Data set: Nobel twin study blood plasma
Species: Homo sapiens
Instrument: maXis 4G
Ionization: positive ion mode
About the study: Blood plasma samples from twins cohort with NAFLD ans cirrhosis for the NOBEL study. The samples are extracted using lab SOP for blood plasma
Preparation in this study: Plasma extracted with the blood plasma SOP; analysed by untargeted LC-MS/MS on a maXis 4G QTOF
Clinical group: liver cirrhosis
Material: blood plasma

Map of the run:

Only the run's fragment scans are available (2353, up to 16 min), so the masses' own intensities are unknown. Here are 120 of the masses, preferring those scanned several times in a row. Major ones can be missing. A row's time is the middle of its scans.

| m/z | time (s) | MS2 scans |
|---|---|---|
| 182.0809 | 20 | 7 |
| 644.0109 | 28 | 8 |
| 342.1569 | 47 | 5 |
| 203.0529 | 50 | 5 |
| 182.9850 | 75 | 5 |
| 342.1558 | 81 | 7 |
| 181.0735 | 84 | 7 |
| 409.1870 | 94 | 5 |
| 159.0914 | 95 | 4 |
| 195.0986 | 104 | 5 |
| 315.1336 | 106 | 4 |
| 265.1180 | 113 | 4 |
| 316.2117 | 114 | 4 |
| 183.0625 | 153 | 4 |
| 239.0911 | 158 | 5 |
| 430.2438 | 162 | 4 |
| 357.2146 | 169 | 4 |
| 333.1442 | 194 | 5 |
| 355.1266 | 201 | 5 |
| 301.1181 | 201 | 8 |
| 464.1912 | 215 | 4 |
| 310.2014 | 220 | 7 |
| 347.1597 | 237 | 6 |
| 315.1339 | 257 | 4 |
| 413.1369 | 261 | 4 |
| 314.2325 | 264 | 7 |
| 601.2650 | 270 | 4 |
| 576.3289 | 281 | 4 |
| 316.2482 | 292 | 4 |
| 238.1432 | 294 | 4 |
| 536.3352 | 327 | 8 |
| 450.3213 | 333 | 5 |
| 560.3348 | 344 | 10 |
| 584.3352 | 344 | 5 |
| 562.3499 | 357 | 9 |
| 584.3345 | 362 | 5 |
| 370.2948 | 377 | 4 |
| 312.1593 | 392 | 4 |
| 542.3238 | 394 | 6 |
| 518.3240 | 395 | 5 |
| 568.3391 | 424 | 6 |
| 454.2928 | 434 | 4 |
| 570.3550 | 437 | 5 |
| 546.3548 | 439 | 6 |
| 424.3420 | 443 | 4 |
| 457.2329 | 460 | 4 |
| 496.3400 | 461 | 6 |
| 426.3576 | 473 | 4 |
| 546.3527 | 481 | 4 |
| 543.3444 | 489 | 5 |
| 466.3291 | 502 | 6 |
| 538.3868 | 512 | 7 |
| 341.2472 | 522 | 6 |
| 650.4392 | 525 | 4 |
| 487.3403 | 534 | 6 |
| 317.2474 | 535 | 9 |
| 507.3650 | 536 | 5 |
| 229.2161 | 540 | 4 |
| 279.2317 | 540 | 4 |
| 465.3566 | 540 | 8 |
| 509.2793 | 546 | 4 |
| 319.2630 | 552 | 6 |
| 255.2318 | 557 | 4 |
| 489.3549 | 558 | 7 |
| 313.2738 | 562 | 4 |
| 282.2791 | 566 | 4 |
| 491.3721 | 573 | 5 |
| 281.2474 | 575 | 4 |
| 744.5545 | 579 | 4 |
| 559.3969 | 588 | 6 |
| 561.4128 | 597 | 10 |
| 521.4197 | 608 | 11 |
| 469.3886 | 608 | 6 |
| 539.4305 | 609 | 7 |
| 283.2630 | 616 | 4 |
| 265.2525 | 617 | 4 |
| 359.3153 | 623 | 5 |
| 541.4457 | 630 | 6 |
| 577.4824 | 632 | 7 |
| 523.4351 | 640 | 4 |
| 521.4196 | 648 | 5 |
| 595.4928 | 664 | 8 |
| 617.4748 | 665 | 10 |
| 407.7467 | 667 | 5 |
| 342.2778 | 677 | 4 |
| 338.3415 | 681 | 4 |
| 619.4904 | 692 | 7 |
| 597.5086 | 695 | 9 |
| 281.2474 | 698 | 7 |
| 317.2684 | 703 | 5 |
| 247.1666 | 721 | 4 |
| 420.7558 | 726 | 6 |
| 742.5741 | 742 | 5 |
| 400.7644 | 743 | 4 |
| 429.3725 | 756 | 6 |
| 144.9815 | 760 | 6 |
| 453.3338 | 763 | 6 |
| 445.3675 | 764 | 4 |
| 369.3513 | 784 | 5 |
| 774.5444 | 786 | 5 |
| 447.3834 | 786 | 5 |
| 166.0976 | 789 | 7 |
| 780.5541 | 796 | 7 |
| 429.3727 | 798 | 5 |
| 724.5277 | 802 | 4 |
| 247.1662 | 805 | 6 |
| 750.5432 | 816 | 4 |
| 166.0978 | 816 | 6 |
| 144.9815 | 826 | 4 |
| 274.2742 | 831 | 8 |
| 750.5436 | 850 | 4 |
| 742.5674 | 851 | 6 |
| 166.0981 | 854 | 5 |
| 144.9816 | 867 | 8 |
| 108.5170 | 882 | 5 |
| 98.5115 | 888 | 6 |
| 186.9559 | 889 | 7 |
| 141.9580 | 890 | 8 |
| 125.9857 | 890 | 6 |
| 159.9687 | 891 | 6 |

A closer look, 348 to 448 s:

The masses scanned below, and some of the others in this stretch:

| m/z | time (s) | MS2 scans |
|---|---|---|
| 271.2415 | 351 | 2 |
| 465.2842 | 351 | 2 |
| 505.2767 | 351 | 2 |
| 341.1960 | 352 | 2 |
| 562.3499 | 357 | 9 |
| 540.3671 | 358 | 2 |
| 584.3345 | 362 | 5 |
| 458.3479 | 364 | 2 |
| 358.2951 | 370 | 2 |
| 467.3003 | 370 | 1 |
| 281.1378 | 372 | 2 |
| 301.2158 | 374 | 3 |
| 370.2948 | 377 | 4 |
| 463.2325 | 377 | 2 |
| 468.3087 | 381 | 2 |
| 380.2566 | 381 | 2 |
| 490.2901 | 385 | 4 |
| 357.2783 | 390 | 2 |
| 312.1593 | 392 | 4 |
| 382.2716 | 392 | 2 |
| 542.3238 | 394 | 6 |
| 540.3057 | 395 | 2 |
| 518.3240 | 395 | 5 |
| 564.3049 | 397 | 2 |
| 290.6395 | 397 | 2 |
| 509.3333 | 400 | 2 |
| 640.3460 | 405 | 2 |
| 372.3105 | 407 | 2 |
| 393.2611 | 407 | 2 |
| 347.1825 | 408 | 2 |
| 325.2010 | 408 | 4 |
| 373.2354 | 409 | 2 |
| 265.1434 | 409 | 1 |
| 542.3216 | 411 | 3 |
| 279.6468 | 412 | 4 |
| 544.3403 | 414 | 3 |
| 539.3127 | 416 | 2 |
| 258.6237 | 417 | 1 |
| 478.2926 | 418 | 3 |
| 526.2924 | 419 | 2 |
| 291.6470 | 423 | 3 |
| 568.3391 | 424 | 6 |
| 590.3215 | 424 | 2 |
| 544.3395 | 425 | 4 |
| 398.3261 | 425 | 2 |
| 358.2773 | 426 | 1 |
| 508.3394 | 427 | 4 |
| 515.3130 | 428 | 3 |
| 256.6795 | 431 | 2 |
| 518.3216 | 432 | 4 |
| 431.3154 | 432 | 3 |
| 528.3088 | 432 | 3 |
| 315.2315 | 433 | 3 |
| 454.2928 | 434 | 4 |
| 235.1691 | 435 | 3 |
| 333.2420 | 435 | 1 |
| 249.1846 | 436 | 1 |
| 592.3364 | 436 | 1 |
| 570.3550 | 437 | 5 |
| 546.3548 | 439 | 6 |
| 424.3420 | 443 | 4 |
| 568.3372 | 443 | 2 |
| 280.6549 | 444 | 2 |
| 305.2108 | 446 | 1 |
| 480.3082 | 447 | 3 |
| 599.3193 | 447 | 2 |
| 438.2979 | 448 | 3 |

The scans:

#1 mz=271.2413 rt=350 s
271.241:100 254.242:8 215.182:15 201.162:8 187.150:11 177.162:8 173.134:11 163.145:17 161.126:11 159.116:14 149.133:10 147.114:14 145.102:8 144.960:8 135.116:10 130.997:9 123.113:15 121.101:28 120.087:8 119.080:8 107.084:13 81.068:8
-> Composition C20H31+; not identified further.

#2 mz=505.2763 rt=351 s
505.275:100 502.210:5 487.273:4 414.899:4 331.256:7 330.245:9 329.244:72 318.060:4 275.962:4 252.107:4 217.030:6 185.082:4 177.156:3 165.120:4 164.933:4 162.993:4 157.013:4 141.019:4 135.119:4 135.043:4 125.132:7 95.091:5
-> Composition C26H42NaO8+; not identified further. Estimated probability 0.91.
Annotated peaks:
m/z 505.275 precursor
m/z 329.244 C20H34NaO2+
m/z 157.013 C6H5O5+
m/z 135.043 C8H7O2+
m/z 125.132 C9H17+

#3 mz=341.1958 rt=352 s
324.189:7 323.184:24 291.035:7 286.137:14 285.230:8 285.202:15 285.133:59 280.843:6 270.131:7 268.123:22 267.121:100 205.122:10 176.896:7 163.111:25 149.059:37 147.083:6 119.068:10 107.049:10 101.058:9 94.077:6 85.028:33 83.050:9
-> Ion C18H29O6+, likely [M+H]+ of C18H28O6; structure open. Estimated probability 0.94. Likely class: Benzene and substituted derivatives.
Possible structures for C18H28O6 [M+H]+ (probability):
0.22 CC(C)(C)c1cc(CCC(=O)OCC(CO)(CO)CO)ccc1O (in silico)
0.78 none of these
Annotated peaks:
m/z 323.184 C18H27O5+ loss of H2O
m/z 285.133 C14H21O6+ loss of C4H8
m/z 267.121 C14H19O5+ loss of C4H10O
m/z 205.122 C13H17O2+
m/z 163.111 C11H15O+
m/z 149.059 C9H9O2+
m/z 107.049 C7H7O+
m/z 85.028 C4H5O2+
m/z 83.050 C5H7O+

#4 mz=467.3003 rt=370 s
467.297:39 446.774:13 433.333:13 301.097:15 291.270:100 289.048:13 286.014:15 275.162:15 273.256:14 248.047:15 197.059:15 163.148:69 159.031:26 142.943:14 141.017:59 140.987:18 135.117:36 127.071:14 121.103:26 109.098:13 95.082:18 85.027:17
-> Tentative composition C26H43O7+.

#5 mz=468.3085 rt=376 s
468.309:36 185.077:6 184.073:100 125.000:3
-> Composition C22H47NO7P+; not identified further. Estimated probability 1.00. Likely class: Glycerophospholipids.
Annotated peaks:
m/z 468.309 precursor
m/z 184.073 C5H15NO4P+

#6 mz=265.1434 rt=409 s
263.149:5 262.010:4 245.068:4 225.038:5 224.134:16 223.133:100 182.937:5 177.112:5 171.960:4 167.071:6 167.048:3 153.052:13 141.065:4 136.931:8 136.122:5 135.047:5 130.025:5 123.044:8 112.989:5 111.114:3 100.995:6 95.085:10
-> Composition C15H21O4+; not identified further. Estimated probability 0.98.
Annotated peaks:
m/z 223.133 C13H19O3+ loss of C2H2O
m/z 123.044 C7H7O2+
m/z 95.085 C7H11+

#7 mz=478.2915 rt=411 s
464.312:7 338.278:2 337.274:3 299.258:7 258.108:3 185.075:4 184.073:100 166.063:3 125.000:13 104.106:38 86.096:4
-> LPC 15:2, C23H44NO7P, [M+H]+; lysophosphatidylcholine by its class-specific fragments.
Annotated peaks:
m/z 184.073 C5H15NO4P+
m/z 125.000 C2H6O4P+
m/z 104.106 C5H14NO+
m/z 86.096 C5H12N+

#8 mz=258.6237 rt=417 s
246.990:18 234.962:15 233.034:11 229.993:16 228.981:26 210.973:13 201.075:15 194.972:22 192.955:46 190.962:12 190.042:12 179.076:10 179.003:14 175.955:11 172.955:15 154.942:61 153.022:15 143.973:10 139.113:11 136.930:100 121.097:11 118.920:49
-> Likely inorganic or metal-containing ion. A better scan would help confirm this. Estimated probability 0.78.

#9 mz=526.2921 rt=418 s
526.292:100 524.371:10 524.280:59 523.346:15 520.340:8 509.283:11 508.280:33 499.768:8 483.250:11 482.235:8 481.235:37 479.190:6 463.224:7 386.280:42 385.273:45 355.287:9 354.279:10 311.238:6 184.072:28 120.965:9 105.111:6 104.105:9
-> Tentative composition C27H45NO7P+. Estimated probability 0.65. Likely class: Glycerophospholipids.
Annotated peaks:
m/z 526.292 precursor
m/z 508.280 C27H43NO6P+ loss of H2O
m/z 483.250 C25H40O7P+ loss of C2H5N
m/z 481.235 C25H38O7P+ loss of C2H7N
m/z 463.224 C25H36O6P+
m/z 386.280 C21H41NO3P+
m/z 385.273 C25H37O3+
m/z 355.287 C24H37NO+•
m/z 354.279 C24H36NO+

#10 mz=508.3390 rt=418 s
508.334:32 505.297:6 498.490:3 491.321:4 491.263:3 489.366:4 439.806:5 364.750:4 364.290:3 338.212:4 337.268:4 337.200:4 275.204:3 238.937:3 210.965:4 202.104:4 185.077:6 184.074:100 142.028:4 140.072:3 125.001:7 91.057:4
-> Composition C25H51NO7P+; not identified further.

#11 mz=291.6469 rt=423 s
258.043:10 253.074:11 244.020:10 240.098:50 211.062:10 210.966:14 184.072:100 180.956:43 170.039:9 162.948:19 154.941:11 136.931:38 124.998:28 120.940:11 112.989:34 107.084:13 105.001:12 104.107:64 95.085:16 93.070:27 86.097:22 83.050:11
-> No formula scored well. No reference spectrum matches.

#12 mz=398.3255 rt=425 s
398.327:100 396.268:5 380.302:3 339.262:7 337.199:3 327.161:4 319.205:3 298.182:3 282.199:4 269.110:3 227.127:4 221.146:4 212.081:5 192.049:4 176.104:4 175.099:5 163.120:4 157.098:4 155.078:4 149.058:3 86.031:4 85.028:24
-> Composition C23H44NO4+; not identified further. A better scan would help confirm this.

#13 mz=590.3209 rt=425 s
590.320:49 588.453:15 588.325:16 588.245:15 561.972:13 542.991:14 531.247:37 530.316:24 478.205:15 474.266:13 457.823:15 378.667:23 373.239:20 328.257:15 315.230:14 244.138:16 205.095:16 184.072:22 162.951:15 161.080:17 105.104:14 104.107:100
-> Composition C30H50NNaO7P+; not identified further. A better scan would help confirm this.

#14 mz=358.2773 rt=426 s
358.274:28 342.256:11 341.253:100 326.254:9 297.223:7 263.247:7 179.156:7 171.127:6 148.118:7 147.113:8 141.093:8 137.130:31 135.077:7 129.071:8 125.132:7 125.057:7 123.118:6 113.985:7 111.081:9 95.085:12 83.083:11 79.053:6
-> Composition C20H40NO2S+; not identified further. A better scan would help confirm this.

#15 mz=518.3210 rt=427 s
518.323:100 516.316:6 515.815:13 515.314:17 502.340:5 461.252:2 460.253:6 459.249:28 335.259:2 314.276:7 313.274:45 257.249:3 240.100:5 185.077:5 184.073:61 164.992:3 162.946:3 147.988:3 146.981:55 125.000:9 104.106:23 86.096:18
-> Formula candidates: C24H50NNaO7P+ 0.59. Top candidate: [M+Na]+ of C24H50NO7P. Assuming C24H50NNaO7P+: assigned ions: 164.992 C2H7NaO5P+, 146.981 C2H5NaO4P+, 104.106 C5H14NO+, 86.096 C5H12N+. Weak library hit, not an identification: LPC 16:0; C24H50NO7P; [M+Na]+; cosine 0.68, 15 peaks.

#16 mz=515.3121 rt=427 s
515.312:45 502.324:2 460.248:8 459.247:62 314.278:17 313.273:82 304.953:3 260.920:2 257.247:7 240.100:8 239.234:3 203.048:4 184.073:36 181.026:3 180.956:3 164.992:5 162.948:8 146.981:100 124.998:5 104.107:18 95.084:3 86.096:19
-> Precursor loses C4H8 to 459.247. Low-mass fragments fit 86.096 C5H12N+. No formula scored well. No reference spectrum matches.

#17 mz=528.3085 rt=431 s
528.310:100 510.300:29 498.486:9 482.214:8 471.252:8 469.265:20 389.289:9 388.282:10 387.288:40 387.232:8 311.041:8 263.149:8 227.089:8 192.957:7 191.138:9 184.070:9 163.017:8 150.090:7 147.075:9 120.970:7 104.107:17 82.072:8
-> Tentative composition C27H47NO7P+.

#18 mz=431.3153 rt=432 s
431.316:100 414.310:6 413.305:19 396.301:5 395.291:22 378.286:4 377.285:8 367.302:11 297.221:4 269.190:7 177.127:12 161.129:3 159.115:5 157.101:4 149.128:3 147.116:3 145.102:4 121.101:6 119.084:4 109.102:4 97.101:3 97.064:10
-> Composition C27H43O4+; not identified further.

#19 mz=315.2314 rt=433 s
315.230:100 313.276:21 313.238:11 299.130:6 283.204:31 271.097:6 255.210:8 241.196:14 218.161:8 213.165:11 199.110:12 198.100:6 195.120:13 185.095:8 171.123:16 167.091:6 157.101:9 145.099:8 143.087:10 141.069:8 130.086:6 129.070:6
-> Composition C21H31O2+; not identified further.

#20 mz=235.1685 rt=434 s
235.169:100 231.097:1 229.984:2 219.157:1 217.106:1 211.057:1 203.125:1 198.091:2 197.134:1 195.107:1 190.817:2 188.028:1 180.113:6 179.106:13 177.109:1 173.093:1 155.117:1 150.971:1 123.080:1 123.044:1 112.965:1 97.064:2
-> Tentative composition C15H23O2+. Estimated probability 0.86.
Possible structures for C15H22O2 [M+H]+ (probability):
0.10 3,5-Ditert-butyl-4-hydroxybenzaldehyde, CC(C)(C)c1cc(C=O)cc(C(C)(C)C)c1O
0.90 none of these
Annotated peaks:
m/z 235.169 precursor
m/z 180.113 C11H16O2+•
m/z 179.106 C11H15O2+ loss of C4H8
m/z 123.080 C8H11O+
m/z 123.044 C7H7O2+
m/z 97.064 C6H9O+

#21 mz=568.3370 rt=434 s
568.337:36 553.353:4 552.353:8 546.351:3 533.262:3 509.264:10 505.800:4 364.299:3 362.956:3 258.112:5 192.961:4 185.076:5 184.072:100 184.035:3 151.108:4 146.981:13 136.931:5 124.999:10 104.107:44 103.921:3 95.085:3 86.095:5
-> Tentative composition C28H52NNaO7P+. Estimated probability 0.86. Likely class: Glycerophospholipids. A better scan would help confirm this.
Annotated peaks:
m/z 568.337 precursor
m/z 258.112 C15H16NO3+
m/z 146.981 C2H5NaO4P+
m/z 104.107 C5H14NO+

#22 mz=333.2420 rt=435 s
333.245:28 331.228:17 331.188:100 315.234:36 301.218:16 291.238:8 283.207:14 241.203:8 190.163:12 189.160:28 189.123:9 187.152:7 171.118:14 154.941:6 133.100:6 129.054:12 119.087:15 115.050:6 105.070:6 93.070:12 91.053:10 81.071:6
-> Tentative composition C21H33O3+.

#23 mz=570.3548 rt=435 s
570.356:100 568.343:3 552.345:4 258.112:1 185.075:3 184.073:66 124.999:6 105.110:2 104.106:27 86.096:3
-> lysophosphatidylcholine; LPC 22:5; C30H52NO7P; [M+H]+.
Annotated peaks:
m/z 570.356 precursor
m/z 552.345 C30H51NO6P+ loss of H2O
m/z 184.073 C5H15NO4P+
m/z 124.999 C2H6O4P+
m/z 104.106 C5H14NO+
m/z 86.096 C5H12N+

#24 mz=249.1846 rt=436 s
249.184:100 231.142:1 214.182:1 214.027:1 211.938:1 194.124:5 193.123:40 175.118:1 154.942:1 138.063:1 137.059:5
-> Tentatively 3',5'-Bis(tert-butyl)-4'-hydroxyacetophenone, CC(=O)c1cc(C(C)(C)C)c(O)c(C(C)(C)C)c1 (C16H24O2, [M+H]+). A better scan would help confirm this. Estimated probability 0.62.
Possible structures for C16H24O2 [M+H]+ (probability):
0.62 3',5'-Bis(tert-butyl)-4'-hydroxyacetophenone, CC(=O)c1cc(C(C)(C)C)c(O)c(C(C)(C)C)c1
0.38 none of these
Annotated peaks:
m/z 249.184 precursor
m/z 193.123 C12H17O2+ loss of C4H8
m/z 137.059 C8H9O2+

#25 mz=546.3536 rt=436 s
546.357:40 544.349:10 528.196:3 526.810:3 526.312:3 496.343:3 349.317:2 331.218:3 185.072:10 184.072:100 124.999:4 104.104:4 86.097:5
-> Ion C28H53NO7P+, likely [M+H]+ of C28H52NO7P; structure open. Estimated probability 0.84. Likely class: Glycerophospholipids. A better scan would help confirm this.
Annotated peaks:
m/z 546.357 precursor
m/z 184.072 C5H15NO4P+
m/z 124.999 C2H6O4P+
m/z 86.097 C5H12N+

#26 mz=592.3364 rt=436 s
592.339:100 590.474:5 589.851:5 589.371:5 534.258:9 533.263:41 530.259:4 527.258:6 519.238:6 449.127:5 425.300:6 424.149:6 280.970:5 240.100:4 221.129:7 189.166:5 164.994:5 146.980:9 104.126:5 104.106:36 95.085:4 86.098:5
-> Comes out with scan 23, and together they fit one molecule, C30H52NO7P, as [M+H]+ there and [M+Na]+ here. Probably LPC 22:5, C30H52NO7P, as [M+Na]+. Estimated probability 0.75.
Annotated peaks:
m/z 592.339 precursor
m/z 534.258 C26H42NNaO7P+ loss of C4H10
m/z 533.263 C27H43NaO7P+ loss of C3H9N
m/z 424.149 C18H28NNaO7P+
m/z 240.100 C15H14NO2+
m/z 104.106 C5H14NO+
m/z 95.085 C7H11+

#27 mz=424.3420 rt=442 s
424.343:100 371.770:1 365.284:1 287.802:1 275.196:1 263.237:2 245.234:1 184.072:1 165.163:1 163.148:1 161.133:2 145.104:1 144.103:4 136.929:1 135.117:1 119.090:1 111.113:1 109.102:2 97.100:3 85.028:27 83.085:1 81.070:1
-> Formula candidates: C25H46NO4+ 0.68. Assuming C25H46NO4+: fragment formulas: 165.163 C12H21+, 163.148 C12H19+, 135.117 C10H15+, 109.102 C8H13+, 97.100 C7H13+, 85.028 C4H5O2+. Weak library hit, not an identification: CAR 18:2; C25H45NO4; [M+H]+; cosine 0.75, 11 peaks.

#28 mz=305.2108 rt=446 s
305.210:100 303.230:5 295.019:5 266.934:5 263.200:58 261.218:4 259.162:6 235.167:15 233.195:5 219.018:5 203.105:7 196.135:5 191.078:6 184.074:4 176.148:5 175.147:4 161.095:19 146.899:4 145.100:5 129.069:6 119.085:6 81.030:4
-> Composition C19H29O3+; not identified further. Estimated probability 0.95.
Annotated peaks:
m/z 305.210 precursor
m/z 263.200 C17H27O2+ loss of C2H2O
m/z 203.105 C13H15O2+
m/z 175.147 C13H19+
m/z 161.095 C11H13O+
m/z 145.100 C11H13+
m/z 129.069 C10H9+
m/z 119.085 C9H11+

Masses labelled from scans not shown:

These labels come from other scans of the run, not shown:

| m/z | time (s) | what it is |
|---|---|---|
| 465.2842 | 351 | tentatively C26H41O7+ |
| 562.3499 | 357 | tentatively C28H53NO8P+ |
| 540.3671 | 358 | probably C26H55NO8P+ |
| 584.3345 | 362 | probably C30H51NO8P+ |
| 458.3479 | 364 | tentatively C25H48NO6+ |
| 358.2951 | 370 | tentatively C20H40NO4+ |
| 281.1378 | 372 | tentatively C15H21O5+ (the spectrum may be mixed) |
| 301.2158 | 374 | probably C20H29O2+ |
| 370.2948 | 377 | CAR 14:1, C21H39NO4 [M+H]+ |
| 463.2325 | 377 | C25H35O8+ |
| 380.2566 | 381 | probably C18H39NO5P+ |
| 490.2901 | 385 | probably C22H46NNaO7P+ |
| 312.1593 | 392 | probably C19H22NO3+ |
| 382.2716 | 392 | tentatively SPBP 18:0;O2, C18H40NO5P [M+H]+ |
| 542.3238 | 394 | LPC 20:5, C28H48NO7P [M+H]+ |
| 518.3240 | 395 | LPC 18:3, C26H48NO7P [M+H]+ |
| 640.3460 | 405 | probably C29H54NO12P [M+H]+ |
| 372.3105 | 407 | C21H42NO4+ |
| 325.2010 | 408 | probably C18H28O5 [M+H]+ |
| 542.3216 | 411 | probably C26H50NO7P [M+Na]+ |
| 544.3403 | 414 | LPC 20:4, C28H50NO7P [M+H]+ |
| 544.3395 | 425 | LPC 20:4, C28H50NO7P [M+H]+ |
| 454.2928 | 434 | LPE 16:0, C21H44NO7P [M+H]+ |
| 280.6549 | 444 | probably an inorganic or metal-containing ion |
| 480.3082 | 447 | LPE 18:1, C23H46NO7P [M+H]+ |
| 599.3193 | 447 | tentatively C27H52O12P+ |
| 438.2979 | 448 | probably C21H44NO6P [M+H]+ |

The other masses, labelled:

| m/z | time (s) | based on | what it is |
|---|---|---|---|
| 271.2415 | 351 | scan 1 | probably C20H31+ |
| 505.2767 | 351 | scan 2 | C26H42NaO8+ |
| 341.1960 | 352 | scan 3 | probably C18H28O6 [M+H]+ |
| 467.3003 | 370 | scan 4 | tentatively C26H43O7+ |
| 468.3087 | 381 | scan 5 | C22H47NO7P+ |
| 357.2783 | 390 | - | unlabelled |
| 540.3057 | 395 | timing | probably [M+Na]+ of the molecule that gives 518.3240 (LPC 18:3) |
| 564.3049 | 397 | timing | probably [M+Na]+ of the molecule that gives 542.3238 (LPC 20:5) |
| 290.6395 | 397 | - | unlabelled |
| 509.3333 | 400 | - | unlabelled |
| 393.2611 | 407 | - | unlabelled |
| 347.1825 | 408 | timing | probably [M+Na]+ of the molecule that gives 325.2010 (C18H28O5) |
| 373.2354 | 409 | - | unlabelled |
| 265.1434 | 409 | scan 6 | C15H21O4+ |
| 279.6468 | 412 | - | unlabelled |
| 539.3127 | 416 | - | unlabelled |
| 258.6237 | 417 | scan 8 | probably an inorganic or metal-containing ion |
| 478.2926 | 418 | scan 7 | LPC 15:2, C23H44NO7P [M+H]+ |
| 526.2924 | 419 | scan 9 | tentatively C27H45NO7P+ |
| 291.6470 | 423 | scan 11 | unlabelled |
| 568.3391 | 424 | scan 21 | tentatively C28H52NNaO7P+ |
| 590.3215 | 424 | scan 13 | probably C30H50NNaO7P+ |
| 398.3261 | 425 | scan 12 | probably C23H44NO4+ |
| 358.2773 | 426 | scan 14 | probably C20H40NO2S+ |
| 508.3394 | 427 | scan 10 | probably C25H51NO7P+ |
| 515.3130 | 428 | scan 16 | unlabelled |
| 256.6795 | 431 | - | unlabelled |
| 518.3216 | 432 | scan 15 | unlabelled |
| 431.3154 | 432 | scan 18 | probably C27H43O4+ |
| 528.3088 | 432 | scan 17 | tentatively C27H47NO7P+ |
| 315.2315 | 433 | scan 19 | probably C21H31O2+ |
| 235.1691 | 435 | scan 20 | tentatively C15H23O2+ |
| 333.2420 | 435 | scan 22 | tentatively C21H33O3+ |
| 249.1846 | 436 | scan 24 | tentatively 3',5'-Bis(tert-butyl)-4'-hydroxyacetophenone, C16H24O2 [M+H]+, usually a lab contaminant |
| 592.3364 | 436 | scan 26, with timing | probably [M+Na]+ of the molecule that gives 570.3550 (LPC 22:5) |
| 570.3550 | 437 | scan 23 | LPC 22:5, C30H52NO7P [M+H]+ |
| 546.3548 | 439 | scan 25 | probably C28H52NO7P [M+H]+ |
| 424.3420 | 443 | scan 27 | unlabelled |
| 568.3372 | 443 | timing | probably [M+Na]+ of the molecule that gives 546.3548 (C28H52NO7P) |
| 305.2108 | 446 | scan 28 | C19H29O3+ |

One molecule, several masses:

- At 394 s, 2 masses probably come from one molecule, LPC 20:5 (C28H48NO7P): 542.3238 [M+H]+ and 564.3049 [M+Na]+.
- At 395 s, 2 masses probably come from one molecule, LPC 18:3 (C26H48NO7P): 518.3240 [M+H]+ and 540.3057 [M+Na]+.
- At 408 s, 2 masses probably come from one molecule, C18H28O5: 325.2010 [M+H]+ and 347.1825 [M+Na]+.
- At 437 s, 2 masses probably come from one molecule, LPC 22:5 (C30H52NO7P): 570.3550 [M+H]+ and 592.3364 [M+Na]+.
- At 439 s, 2 masses probably come from one molecule, C28H52NO7P: 546.3548 [M+H]+ and 568.3372 [M+Na]+.